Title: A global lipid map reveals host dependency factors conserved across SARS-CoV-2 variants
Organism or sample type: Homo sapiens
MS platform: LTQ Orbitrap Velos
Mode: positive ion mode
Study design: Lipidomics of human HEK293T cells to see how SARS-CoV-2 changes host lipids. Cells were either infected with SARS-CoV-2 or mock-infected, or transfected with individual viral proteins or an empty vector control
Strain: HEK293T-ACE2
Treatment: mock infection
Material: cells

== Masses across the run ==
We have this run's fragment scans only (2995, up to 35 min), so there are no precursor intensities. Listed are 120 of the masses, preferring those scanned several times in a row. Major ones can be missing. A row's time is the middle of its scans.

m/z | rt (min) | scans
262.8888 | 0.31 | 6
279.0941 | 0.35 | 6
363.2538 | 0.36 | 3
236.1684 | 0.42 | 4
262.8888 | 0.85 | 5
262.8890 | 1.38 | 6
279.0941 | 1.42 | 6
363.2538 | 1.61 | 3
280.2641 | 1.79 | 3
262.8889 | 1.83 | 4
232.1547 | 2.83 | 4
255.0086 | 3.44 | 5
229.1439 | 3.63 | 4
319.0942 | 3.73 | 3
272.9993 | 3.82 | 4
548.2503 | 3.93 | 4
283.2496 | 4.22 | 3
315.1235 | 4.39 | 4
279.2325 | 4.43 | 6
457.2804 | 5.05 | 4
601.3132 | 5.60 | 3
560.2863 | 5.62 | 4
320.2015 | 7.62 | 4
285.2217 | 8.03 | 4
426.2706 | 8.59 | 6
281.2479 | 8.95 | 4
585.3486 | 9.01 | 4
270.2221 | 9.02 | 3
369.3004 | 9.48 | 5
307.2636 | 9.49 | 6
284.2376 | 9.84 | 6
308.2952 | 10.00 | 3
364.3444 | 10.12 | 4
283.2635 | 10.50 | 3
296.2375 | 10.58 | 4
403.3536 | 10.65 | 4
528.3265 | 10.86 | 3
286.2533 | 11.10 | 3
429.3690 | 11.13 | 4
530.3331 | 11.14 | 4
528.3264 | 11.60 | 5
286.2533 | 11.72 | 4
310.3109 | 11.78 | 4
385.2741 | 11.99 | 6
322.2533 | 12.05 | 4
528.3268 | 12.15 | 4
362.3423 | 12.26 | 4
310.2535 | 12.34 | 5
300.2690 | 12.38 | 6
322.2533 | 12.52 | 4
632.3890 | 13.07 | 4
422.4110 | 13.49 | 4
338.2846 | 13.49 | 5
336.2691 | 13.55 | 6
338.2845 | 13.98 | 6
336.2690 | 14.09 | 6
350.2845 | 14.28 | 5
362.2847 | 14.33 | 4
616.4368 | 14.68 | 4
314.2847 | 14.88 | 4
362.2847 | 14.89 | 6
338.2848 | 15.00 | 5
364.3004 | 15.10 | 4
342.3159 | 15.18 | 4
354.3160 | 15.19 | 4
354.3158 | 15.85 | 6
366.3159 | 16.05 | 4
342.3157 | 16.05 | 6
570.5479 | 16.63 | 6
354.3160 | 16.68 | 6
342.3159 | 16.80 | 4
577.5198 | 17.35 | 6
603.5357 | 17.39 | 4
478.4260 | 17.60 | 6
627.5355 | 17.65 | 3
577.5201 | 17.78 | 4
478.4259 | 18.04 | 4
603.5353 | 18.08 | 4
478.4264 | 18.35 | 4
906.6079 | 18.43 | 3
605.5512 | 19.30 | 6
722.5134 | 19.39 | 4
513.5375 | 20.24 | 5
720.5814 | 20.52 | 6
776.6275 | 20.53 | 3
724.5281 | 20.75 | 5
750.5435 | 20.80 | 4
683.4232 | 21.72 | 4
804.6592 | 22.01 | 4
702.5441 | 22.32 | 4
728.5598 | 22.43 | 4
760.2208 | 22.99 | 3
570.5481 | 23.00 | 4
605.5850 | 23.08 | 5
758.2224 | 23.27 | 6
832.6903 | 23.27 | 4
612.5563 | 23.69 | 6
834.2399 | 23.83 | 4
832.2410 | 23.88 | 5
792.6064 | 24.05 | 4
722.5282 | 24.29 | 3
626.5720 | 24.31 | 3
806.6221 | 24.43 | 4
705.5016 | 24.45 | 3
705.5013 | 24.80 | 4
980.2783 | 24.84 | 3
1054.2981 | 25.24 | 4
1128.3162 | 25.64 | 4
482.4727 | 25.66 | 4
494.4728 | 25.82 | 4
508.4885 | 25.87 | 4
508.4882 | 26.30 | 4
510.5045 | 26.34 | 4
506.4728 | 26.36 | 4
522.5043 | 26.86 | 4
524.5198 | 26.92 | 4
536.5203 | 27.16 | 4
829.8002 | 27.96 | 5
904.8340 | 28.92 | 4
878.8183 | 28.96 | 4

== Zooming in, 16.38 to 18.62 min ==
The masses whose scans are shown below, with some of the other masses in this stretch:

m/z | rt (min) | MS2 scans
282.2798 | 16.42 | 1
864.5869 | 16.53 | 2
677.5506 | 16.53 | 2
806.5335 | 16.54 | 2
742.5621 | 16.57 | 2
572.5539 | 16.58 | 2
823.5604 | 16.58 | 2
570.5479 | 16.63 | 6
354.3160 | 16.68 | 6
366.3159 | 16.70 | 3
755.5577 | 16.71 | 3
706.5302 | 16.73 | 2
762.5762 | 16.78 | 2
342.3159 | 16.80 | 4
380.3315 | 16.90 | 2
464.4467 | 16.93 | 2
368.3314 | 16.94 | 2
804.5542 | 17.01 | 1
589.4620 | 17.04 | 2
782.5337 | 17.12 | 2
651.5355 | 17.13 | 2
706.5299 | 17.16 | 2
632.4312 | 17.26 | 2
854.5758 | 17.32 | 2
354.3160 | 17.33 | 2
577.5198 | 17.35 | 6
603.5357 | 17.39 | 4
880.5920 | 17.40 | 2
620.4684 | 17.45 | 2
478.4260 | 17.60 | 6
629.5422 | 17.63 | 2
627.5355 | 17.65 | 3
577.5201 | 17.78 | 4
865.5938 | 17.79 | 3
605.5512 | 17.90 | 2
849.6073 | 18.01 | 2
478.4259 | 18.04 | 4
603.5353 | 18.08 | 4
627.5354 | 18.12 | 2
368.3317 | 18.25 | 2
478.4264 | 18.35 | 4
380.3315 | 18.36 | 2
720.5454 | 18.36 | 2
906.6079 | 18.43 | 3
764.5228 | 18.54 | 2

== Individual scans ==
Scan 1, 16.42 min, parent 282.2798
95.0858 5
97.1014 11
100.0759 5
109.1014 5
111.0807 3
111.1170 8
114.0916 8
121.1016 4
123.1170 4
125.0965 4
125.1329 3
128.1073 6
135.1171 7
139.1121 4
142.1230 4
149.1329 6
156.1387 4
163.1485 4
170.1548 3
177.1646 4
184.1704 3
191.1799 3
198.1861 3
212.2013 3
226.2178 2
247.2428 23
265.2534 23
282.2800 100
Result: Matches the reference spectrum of FA 18:1 amide: C18H35NO, ion [M+H]+.
Assigned peaks:
- 95.0858 C7H11+ (loss of C11H25NO)
- 97.1014 C7H13+ (loss of C11H23NO)
- 100.0759 C5H10NO+ (loss of C13H26)
- 109.1014 C8H13+ (loss of C10H23NO)
- 111.0807 C7H11O+ (loss of C11H25N)
- 111.1170 C8H15+ (loss of C10H21NO)
- 114.0916 C6H12NO+ (loss of C12H24)
- 121.1016 C9H13+
- 123.1170 C9H15+ (loss of C9H21NO)
- 125.0965 C8H13O+ (loss of C10H23N)
- 125.1329 C9H17+ (loss of C9H19NO)
- 128.1073 C7H14NO+ (loss of C11H22)
- 135.1171 C10H15+
- 139.1121 C9H15O+ (loss of C9H21N)
- 142.1230 C8H16NO+ (loss of C10H20)
- 149.1329 C11H17+
- 156.1387 C9H18NO+ (loss of C9H18)
- 170.1548 C10H20NO+ (loss of C8H16)
- 184.1704 C11H22NO+ (loss of C7H14)
- 198.1861 C12H24NO+ (loss of C6H12)
- 212.2013 C13H26NO+ (loss of C5H10)
- 226.2178 C14H28NO+ (loss of C4H8)
- 247.2428 C18H31+ (loss of H2O + NH3)
- 265.2534 C18H33O+ (loss of NH3)
- 282.2800 C18H36NO+ (precursor)

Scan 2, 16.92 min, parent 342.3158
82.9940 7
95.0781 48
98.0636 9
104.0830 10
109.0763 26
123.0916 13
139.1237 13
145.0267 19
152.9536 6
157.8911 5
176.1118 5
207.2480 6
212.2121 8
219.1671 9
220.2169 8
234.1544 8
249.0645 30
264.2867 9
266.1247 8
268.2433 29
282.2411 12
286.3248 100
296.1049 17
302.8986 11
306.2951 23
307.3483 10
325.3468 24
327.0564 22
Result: Precursor loses 2 H2O to 306.2951. By mass alone: 139.1237 C8H15N2+, 123.0916 C7H11N2+, 109.0763 C6H9N2+.

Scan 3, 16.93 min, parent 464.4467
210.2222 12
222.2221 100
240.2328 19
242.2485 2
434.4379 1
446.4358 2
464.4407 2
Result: The ion is C30H58NO2+. Class: Sphingolipids.
Assigned peaks:
- 210.2222 C14H28N+
- 222.2221 C15H28N+
- 240.2328 C15H30NO+

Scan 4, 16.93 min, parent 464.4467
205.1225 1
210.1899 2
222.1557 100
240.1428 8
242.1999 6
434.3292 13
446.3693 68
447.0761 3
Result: Tentative composition C30H58NO2+. This scan alone may not settle the call. Much of the strong signal is not assigned to this ion.

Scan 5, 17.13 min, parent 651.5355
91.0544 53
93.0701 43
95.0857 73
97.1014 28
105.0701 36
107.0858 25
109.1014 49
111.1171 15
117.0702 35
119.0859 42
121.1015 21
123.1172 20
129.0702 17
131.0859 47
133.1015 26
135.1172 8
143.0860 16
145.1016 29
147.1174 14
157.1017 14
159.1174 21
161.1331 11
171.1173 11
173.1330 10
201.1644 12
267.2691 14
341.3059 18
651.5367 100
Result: Ion C43H71O4+, likely [M+H-H2O]+ of C43H72O5; structure open. Class: Glycerolipids.
Assigned peaks:
- 91.0544 C7H7+
- 93.0701 C7H9+
- 95.0857 C7H11+
- 97.1014 C7H13+
- 105.0701 C8H9+
- 107.0858 C8H11+
- 109.1014 C8H13+
- 111.1171 C8H15+
- 117.0702 C9H9+
- 119.0859 C9H11+
- 121.1015 C9H13+
- 123.1172 C9H15+
- 129.0702 C10H9+
- 131.0859 C10H11+
- 133.1015 C10H13+
- 135.1172 C10H15+
- 143.0860 C11H11+
- 145.1016 C11H13+
- 147.1174 C11H15+
- 157.1017 C12H13+
- 159.1174 C12H15+
- 161.1331 C12H17+
- 171.1173 C13H15+
- 173.1330 C13H17+
- 201.1644 C15H21+
- 267.2691 C18H35O+
- 341.3059 C21H41O3+
- 651.5367 C43H71O4+ (precursor)

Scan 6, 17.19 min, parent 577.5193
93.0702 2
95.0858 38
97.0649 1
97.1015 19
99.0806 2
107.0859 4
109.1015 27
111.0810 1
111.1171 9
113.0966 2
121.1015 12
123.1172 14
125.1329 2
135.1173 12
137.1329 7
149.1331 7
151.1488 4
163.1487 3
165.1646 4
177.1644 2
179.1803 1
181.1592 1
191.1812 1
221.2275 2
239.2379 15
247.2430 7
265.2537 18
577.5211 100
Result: The ion is C37H69O4+. Class: Glycerolipids.
Assigned peaks:
- 93.0702 C7H9+
- 95.0858 C7H11+
- 97.1015 C7H13+
- 99.0806 C6H11O+
- 107.0859 C8H11+
- 109.1015 C8H13+
- 111.1171 C8H15+
- 113.0966 C7H13O+
- 121.1015 C9H13+
- 123.1172 C9H15+
- 125.1329 C9H17+
- 135.1173 C10H15+
- 137.1329 C10H17+
- 149.1331 C11H17+
- 151.1488 C11H19+
- 163.1487 C12H19+
- 165.1646 C12H21+
- 177.1644 C13H21+
- 221.2275 C16H29+
- 239.2379 C16H31O+
- 247.2430 C18H31+
- 265.2537 C18H33O+
- 577.5211 C37H69O4+ (precursor)

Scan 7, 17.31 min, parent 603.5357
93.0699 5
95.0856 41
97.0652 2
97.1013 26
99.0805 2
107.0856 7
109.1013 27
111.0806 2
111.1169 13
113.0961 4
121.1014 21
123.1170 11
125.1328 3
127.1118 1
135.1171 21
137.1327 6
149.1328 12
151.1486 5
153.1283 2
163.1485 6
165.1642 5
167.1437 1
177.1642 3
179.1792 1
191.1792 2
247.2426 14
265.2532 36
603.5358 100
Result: Ion C39H71O4+, likely [M+H-H2O]+ of C39H72O5; structure open.
Assigned peaks:
- 93.0699 C7H9+
- 95.0856 C7H11+
- 97.0652 C6H9O+
- 97.1013 C7H13+
- 99.0805 C6H11O+
- 107.0856 C8H11+
- 109.1013 C8H13+
- 111.0806 C7H11O+
- 111.1169 C8H15+
- 113.0961 C7H13O+
- 121.1014 C9H13+
- 123.1170 C9H15+
- 125.1328 C9H17+
- 135.1171 C10H15+
- 137.1327 C10H17+
- 149.1328 C11H17+
- 151.1486 C11H19+
- 153.1283 C10H17O+
- 163.1485 C12H19+
- 165.1642 C12H21+
- 177.1642 C13H21+
- 191.1792 C14H23+
- 247.2426 C18H31+
- 265.2532 C18H33O+
- 603.5358 C39H71O4+ (precursor)

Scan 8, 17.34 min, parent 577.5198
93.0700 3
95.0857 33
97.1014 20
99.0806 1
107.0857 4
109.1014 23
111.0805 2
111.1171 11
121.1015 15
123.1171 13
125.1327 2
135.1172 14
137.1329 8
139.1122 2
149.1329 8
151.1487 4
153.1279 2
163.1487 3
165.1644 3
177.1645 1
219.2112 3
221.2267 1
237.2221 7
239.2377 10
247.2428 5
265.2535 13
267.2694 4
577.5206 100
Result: The ion is C37H69O4+. Class: Glycerolipids.
Assigned peaks:
- 93.0700 C7H9+
- 95.0857 C7H11+
- 97.1014 C7H13+
- 107.0857 C8H11+
- 109.1014 C8H13+
- 111.0805 C7H11O+
- 111.1171 C8H15+
- 121.1015 C9H13+
- 123.1171 C9H15+
- 125.1327 C9H17+
- 135.1172 C10H15+
- 137.1329 C10H17+
- 139.1122 C9H15O+
- 149.1329 C11H17+
- 151.1487 C11H19+
- 153.1279 C10H17O+
- 163.1487 C12H19+
- 165.1644 C12H21+
- 177.1645 C13H21+
- 219.2112 C16H27+
- 237.2221 C16H29O+
- 239.2377 C16H31O+
- 247.2428 C18H31+
- 265.2535 C18H33O+
- 267.2694 C18H35O+
- 577.5206 C37H69O4+ (precursor)

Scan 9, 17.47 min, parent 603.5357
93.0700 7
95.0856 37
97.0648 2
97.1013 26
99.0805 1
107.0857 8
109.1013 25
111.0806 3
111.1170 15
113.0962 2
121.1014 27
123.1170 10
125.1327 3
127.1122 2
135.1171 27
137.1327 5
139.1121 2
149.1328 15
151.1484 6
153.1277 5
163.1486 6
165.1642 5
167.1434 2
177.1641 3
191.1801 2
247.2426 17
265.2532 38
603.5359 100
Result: The ion is C39H71O4+. Class: Glycerolipids.
Assigned peaks:
- 93.0700 C7H9+
- 95.0856 C7H11+
- 97.0648 C6H9O+
- 97.1013 C7H13+
- 107.0857 C8H11+
- 109.1013 C8H13+
- 111.0806 C7H11O+
- 111.1170 C8H15+
- 113.0962 C7H13O+
- 121.1014 C9H13+
- 123.1170 C9H15+
- 125.1327 C9H17+
- 127.1122 C8H15O+
- 135.1171 C10H15+
- 137.1327 C10H17+
- 139.1121 C9H15O+
- 149.1328 C11H17+
- 151.1484 C11H19+
- 153.1277 C10H17O+
- 163.1486 C12H19+
- 165.1642 C12H21+
- 167.1434 C11H19O+
- 177.1641 C13H21+
- 191.1801 C14H23+
- 247.2426 C18H31+
- 265.2532 C18H33O+
- 603.5359 C39H71O4+ (precursor)

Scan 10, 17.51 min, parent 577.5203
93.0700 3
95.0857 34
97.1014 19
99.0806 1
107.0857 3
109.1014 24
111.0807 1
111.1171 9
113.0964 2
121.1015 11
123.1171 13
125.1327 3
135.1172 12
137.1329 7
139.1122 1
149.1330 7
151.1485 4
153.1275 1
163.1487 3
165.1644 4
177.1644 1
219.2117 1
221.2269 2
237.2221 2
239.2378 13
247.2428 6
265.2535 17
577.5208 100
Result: The ion is C37H69O4+. Class: Glycerolipids.
Assigned peaks:
- 93.0700 C7H9+
- 95.0857 C7H11+
- 97.1014 C7H13+
- 99.0806 C6H11O+
- 107.0857 C8H11+
- 109.1014 C8H13+
- 111.1171 C8H15+
- 113.0964 C7H13O+
- 121.1015 C9H13+
- 123.1171 C9H15+
- 125.1327 C9H17+
- 135.1172 C10H15+
- 137.1329 C10H17+
- 149.1330 C11H17+
- 151.1485 C11H19+
- 163.1487 C12H19+
- 165.1644 C12H21+
- 177.1644 C13H21+
- 221.2269 C16H29+
- 237.2221 C16H29O+
- 239.2378 C16H31O+
- 247.2428 C18H31+
- 265.2535 C18H33O+
- 577.5208 C37H69O4+ (precursor)

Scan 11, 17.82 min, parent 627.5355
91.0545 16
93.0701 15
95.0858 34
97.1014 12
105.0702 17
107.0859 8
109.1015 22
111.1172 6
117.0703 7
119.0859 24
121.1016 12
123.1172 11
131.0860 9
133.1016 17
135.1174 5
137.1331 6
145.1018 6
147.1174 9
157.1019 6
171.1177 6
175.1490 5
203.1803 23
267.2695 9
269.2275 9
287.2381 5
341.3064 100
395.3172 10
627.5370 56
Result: The ion is C41H71O4+. Class: Glycerolipids.
Assigned peaks:
- 91.0545 C7H7+
- 93.0701 C7H9+
- 95.0858 C7H11+
- 97.1014 C7H13+
- 105.0702 C8H9+
- 107.0859 C8H11+
- 109.1015 C8H13+
- 111.1172 C8H15+
- 117.0703 C9H9+
- 119.0859 C9H11+
- 121.1016 C9H13+
- 123.1172 C9H15+
- 131.0860 C10H11+
- 133.1016 C10H13+
- 135.1174 C10H15+
- 137.1331 C10H17+
- 145.1018 C11H13+
- 147.1174 C11H15+
- 157.1019 C12H13+
- 171.1177 C13H15+
- 175.1490 C13H19+
- 203.1803 C15H23+
- 267.2695 C18H35O+
- 269.2275 C20H29+
- 287.2381 C20H31O+
- 341.3064 C21H41O3+
- 395.3172 C24H43O4+
- 627.5370 C41H71O4+ (precursor)

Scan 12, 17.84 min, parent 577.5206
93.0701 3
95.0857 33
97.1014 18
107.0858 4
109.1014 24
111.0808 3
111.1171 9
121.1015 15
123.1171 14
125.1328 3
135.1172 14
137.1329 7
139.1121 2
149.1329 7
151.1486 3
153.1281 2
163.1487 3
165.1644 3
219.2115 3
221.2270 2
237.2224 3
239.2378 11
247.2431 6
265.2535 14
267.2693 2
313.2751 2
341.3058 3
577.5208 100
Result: The ion is C37H69O4+. Class: Glycerolipids.
Assigned peaks:
- 93.0701 C7H9+
- 95.0857 C7H11+
- 97.1014 C7H13+
- 107.0858 C8H11+
- 109.1014 C8H13+
- 111.0808 C7H11O+
- 111.1171 C8H15+
- 121.1015 C9H13+
- 123.1171 C9H15+
- 125.1328 C9H17+
- 135.1172 C10H15+
- 137.1329 C10H17+
- 139.1121 C9H15O+
- 149.1329 C11H17+
- 151.1486 C11H19+
- 153.1281 C10H17O+
- 163.1487 C12H19+
- 165.1644 C12H21+
- 219.2115 C16H27+
- 221.2270 C16H29+
- 237.2224 C16H29O+
- 239.2378 C16H31O+
- 247.2431 C18H31+
- 265.2535 C18H33O+
- 267.2693 C18H35O+
- 313.2751 C19H37O3+
- 341.3058 C21H41O3+
- 577.5208 C37H69O4+ (precursor)

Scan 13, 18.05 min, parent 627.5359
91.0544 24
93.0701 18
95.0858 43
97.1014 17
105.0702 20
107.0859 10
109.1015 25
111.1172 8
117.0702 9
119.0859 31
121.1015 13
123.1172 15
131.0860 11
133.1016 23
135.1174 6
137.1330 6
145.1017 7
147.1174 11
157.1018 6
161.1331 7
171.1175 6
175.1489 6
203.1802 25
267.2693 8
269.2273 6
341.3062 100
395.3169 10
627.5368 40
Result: Tentative composition C41H71O4+.
Assigned peaks:
- 91.0544 C7H7+
- 93.0701 C7H9+
- 95.0858 C7H11+
- 97.1014 C7H13+
- 105.0702 C8H9+
- 107.0859 C8H11+
- 109.1015 C8H13+
- 111.1172 C8H15+
- 117.0702 C9H9+
- 119.0859 C9H11+
- 121.1015 C9H13+
- 123.1172 C9H15+
- 131.0860 C10H11+
- 133.1016 C10H13+
- 135.1174 C10H15+
- 137.1330 C10H17+
- 145.1017 C11H13+
- 147.1174 C11H15+
- 157.1018 C12H13+
- 161.1331 C12H17+
- 171.1175 C13H15+
- 175.1489 C13H19+
- 203.1802 C15H23+
- 267.2693 C18H35O+
- 269.2273 C20H29+
- 341.3062 C21H41O3+
- 395.3169 C24H43O4+
- 627.5368 C41H71O4+ (precursor)

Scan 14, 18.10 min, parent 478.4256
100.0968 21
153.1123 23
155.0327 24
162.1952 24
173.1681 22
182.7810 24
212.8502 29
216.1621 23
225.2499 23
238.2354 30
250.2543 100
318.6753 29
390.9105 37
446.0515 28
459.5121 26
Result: Tentative composition C30H56NO3+.

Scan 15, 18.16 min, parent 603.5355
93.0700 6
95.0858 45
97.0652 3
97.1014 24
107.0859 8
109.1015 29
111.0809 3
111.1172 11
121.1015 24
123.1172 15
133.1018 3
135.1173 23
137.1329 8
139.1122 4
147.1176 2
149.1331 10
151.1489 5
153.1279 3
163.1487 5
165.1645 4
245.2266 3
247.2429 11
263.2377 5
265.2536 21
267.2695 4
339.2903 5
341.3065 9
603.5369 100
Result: Ion C39H71O4+, likely [M+H-H2O]+ of C39H72O5; structure open. Class: Glycerolipids.
Assigned peaks:
- 93.0700 C7H9+
- 95.0858 C7H11+
- 97.0652 C6H9O+
- 97.1014 C7H13+
- 107.0859 C8H11+
- 109.1015 C8H13+
- 111.0809 C7H11O+
- 111.1172 C8H15+
- 121.1015 C9H13+
- 123.1172 C9H15+
- 133.1018 C10H13+
- 135.1173 C10H15+
- 137.1329 C10H17+
- 139.1122 C9H15O+
- 147.1176 C11H15+
- 149.1331 C11H17+
- 151.1489 C11H19+
- 153.1279 C10H17O+
- 163.1487 C12H19+
- 165.1645 C12H21+
- 245.2266 C18H29+
- 247.2429 C18H31+
- 263.2377 C18H31O+
- 265.2536 C18H33O+
- 267.2695 C18H35O+
- 339.2903 C21H39O3+
- 341.3065 C21H41O3+
- 603.5369 C39H71O4+ (precursor)

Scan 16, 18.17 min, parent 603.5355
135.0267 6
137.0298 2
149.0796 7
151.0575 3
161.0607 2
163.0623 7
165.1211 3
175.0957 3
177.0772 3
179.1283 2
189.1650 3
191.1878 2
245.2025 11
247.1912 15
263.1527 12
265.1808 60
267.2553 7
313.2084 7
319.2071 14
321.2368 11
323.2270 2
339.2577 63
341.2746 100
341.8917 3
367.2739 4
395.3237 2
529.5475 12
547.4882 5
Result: Tentative composition C39H71O4+. Much of the strong signal is not assigned to this ion.

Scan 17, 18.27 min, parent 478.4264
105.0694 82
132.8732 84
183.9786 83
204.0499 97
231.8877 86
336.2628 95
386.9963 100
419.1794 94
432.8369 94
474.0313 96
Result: Tentative composition C30H56NO3+. This scan alone may not settle the call.

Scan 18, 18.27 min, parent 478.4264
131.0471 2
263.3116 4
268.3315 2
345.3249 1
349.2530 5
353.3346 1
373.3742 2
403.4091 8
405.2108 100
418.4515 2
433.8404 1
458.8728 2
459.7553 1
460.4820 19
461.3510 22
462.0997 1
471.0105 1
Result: Tentative composition C30H56NO3+. This scan alone may not settle the call. Much of the strong signal is not assigned to this ion.

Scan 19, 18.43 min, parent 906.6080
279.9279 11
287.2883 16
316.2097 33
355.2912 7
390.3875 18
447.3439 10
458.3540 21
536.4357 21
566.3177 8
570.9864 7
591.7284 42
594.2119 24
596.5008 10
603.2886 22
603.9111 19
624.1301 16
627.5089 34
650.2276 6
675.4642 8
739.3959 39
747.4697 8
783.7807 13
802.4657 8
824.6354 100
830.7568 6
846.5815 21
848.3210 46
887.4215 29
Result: Tentative composition C47H89NO13P+. Much of the strong signal is not assigned to this ion.

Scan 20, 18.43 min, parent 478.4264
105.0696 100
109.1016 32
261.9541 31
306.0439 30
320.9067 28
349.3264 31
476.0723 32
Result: Tentative composition C30H56NO3+.

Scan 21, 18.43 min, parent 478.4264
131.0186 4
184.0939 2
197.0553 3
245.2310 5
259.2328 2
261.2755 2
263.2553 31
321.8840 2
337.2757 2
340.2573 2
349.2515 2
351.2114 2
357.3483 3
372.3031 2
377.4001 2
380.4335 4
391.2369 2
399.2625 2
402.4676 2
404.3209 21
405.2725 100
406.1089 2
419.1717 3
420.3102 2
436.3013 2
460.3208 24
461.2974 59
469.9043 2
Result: Tentative composition C30H56NO3+. This scan alone may not settle the call. Much of the strong signal is not assigned to this ion.

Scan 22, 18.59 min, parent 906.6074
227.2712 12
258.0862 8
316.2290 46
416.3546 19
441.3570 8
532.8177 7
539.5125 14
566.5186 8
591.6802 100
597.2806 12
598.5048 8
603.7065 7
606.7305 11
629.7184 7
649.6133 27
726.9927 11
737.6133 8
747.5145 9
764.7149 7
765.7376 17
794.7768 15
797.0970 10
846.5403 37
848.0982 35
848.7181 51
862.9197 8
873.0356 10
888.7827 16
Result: Tentative composition C47H89NO13P+.

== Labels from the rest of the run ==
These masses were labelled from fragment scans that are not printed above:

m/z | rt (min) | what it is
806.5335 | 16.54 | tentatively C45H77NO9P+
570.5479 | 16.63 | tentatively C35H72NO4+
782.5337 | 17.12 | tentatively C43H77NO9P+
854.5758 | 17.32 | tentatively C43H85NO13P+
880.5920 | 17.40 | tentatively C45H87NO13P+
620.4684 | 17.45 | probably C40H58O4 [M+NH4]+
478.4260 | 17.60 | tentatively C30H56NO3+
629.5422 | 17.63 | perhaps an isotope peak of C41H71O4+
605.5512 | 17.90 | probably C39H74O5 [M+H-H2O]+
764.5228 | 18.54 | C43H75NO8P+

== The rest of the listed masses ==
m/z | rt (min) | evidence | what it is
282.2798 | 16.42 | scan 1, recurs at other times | putatively FA 18:1 amide, C18H35NO [M+H]+, usually a lab contaminant (perhaps background, or a peak's tail)
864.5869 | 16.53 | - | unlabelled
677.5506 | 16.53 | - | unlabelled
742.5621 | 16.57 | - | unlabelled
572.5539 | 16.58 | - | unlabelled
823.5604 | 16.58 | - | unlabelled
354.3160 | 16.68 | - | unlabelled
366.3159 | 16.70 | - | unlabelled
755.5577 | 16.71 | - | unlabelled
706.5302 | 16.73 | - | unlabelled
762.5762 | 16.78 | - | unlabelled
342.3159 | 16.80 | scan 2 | unlabelled
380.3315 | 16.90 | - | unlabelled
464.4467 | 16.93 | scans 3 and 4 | C30H58NO2+
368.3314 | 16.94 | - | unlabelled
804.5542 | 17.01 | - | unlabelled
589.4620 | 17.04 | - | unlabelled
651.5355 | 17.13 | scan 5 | probably C43H72O5 [M+H-H2O]+
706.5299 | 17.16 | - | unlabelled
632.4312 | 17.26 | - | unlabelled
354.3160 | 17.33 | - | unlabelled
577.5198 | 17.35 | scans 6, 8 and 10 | C37H69O4+
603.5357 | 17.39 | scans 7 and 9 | probably C39H72O5 [M+H-H2O]+
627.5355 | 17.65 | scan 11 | C41H71O4+
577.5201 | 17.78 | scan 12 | C37H69O4+
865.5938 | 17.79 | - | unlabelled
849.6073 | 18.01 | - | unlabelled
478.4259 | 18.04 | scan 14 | tentatively C30H56NO3+
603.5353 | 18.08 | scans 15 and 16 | probably C39H72O5 [M+H-H2O]+
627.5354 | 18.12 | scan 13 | tentatively C41H71O4+
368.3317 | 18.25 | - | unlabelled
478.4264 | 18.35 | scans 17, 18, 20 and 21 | tentatively C30H56NO3+
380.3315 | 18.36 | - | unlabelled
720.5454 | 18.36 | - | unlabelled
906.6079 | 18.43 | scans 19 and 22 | tentatively C47H89NO13P+ (the spectrum may be mixed)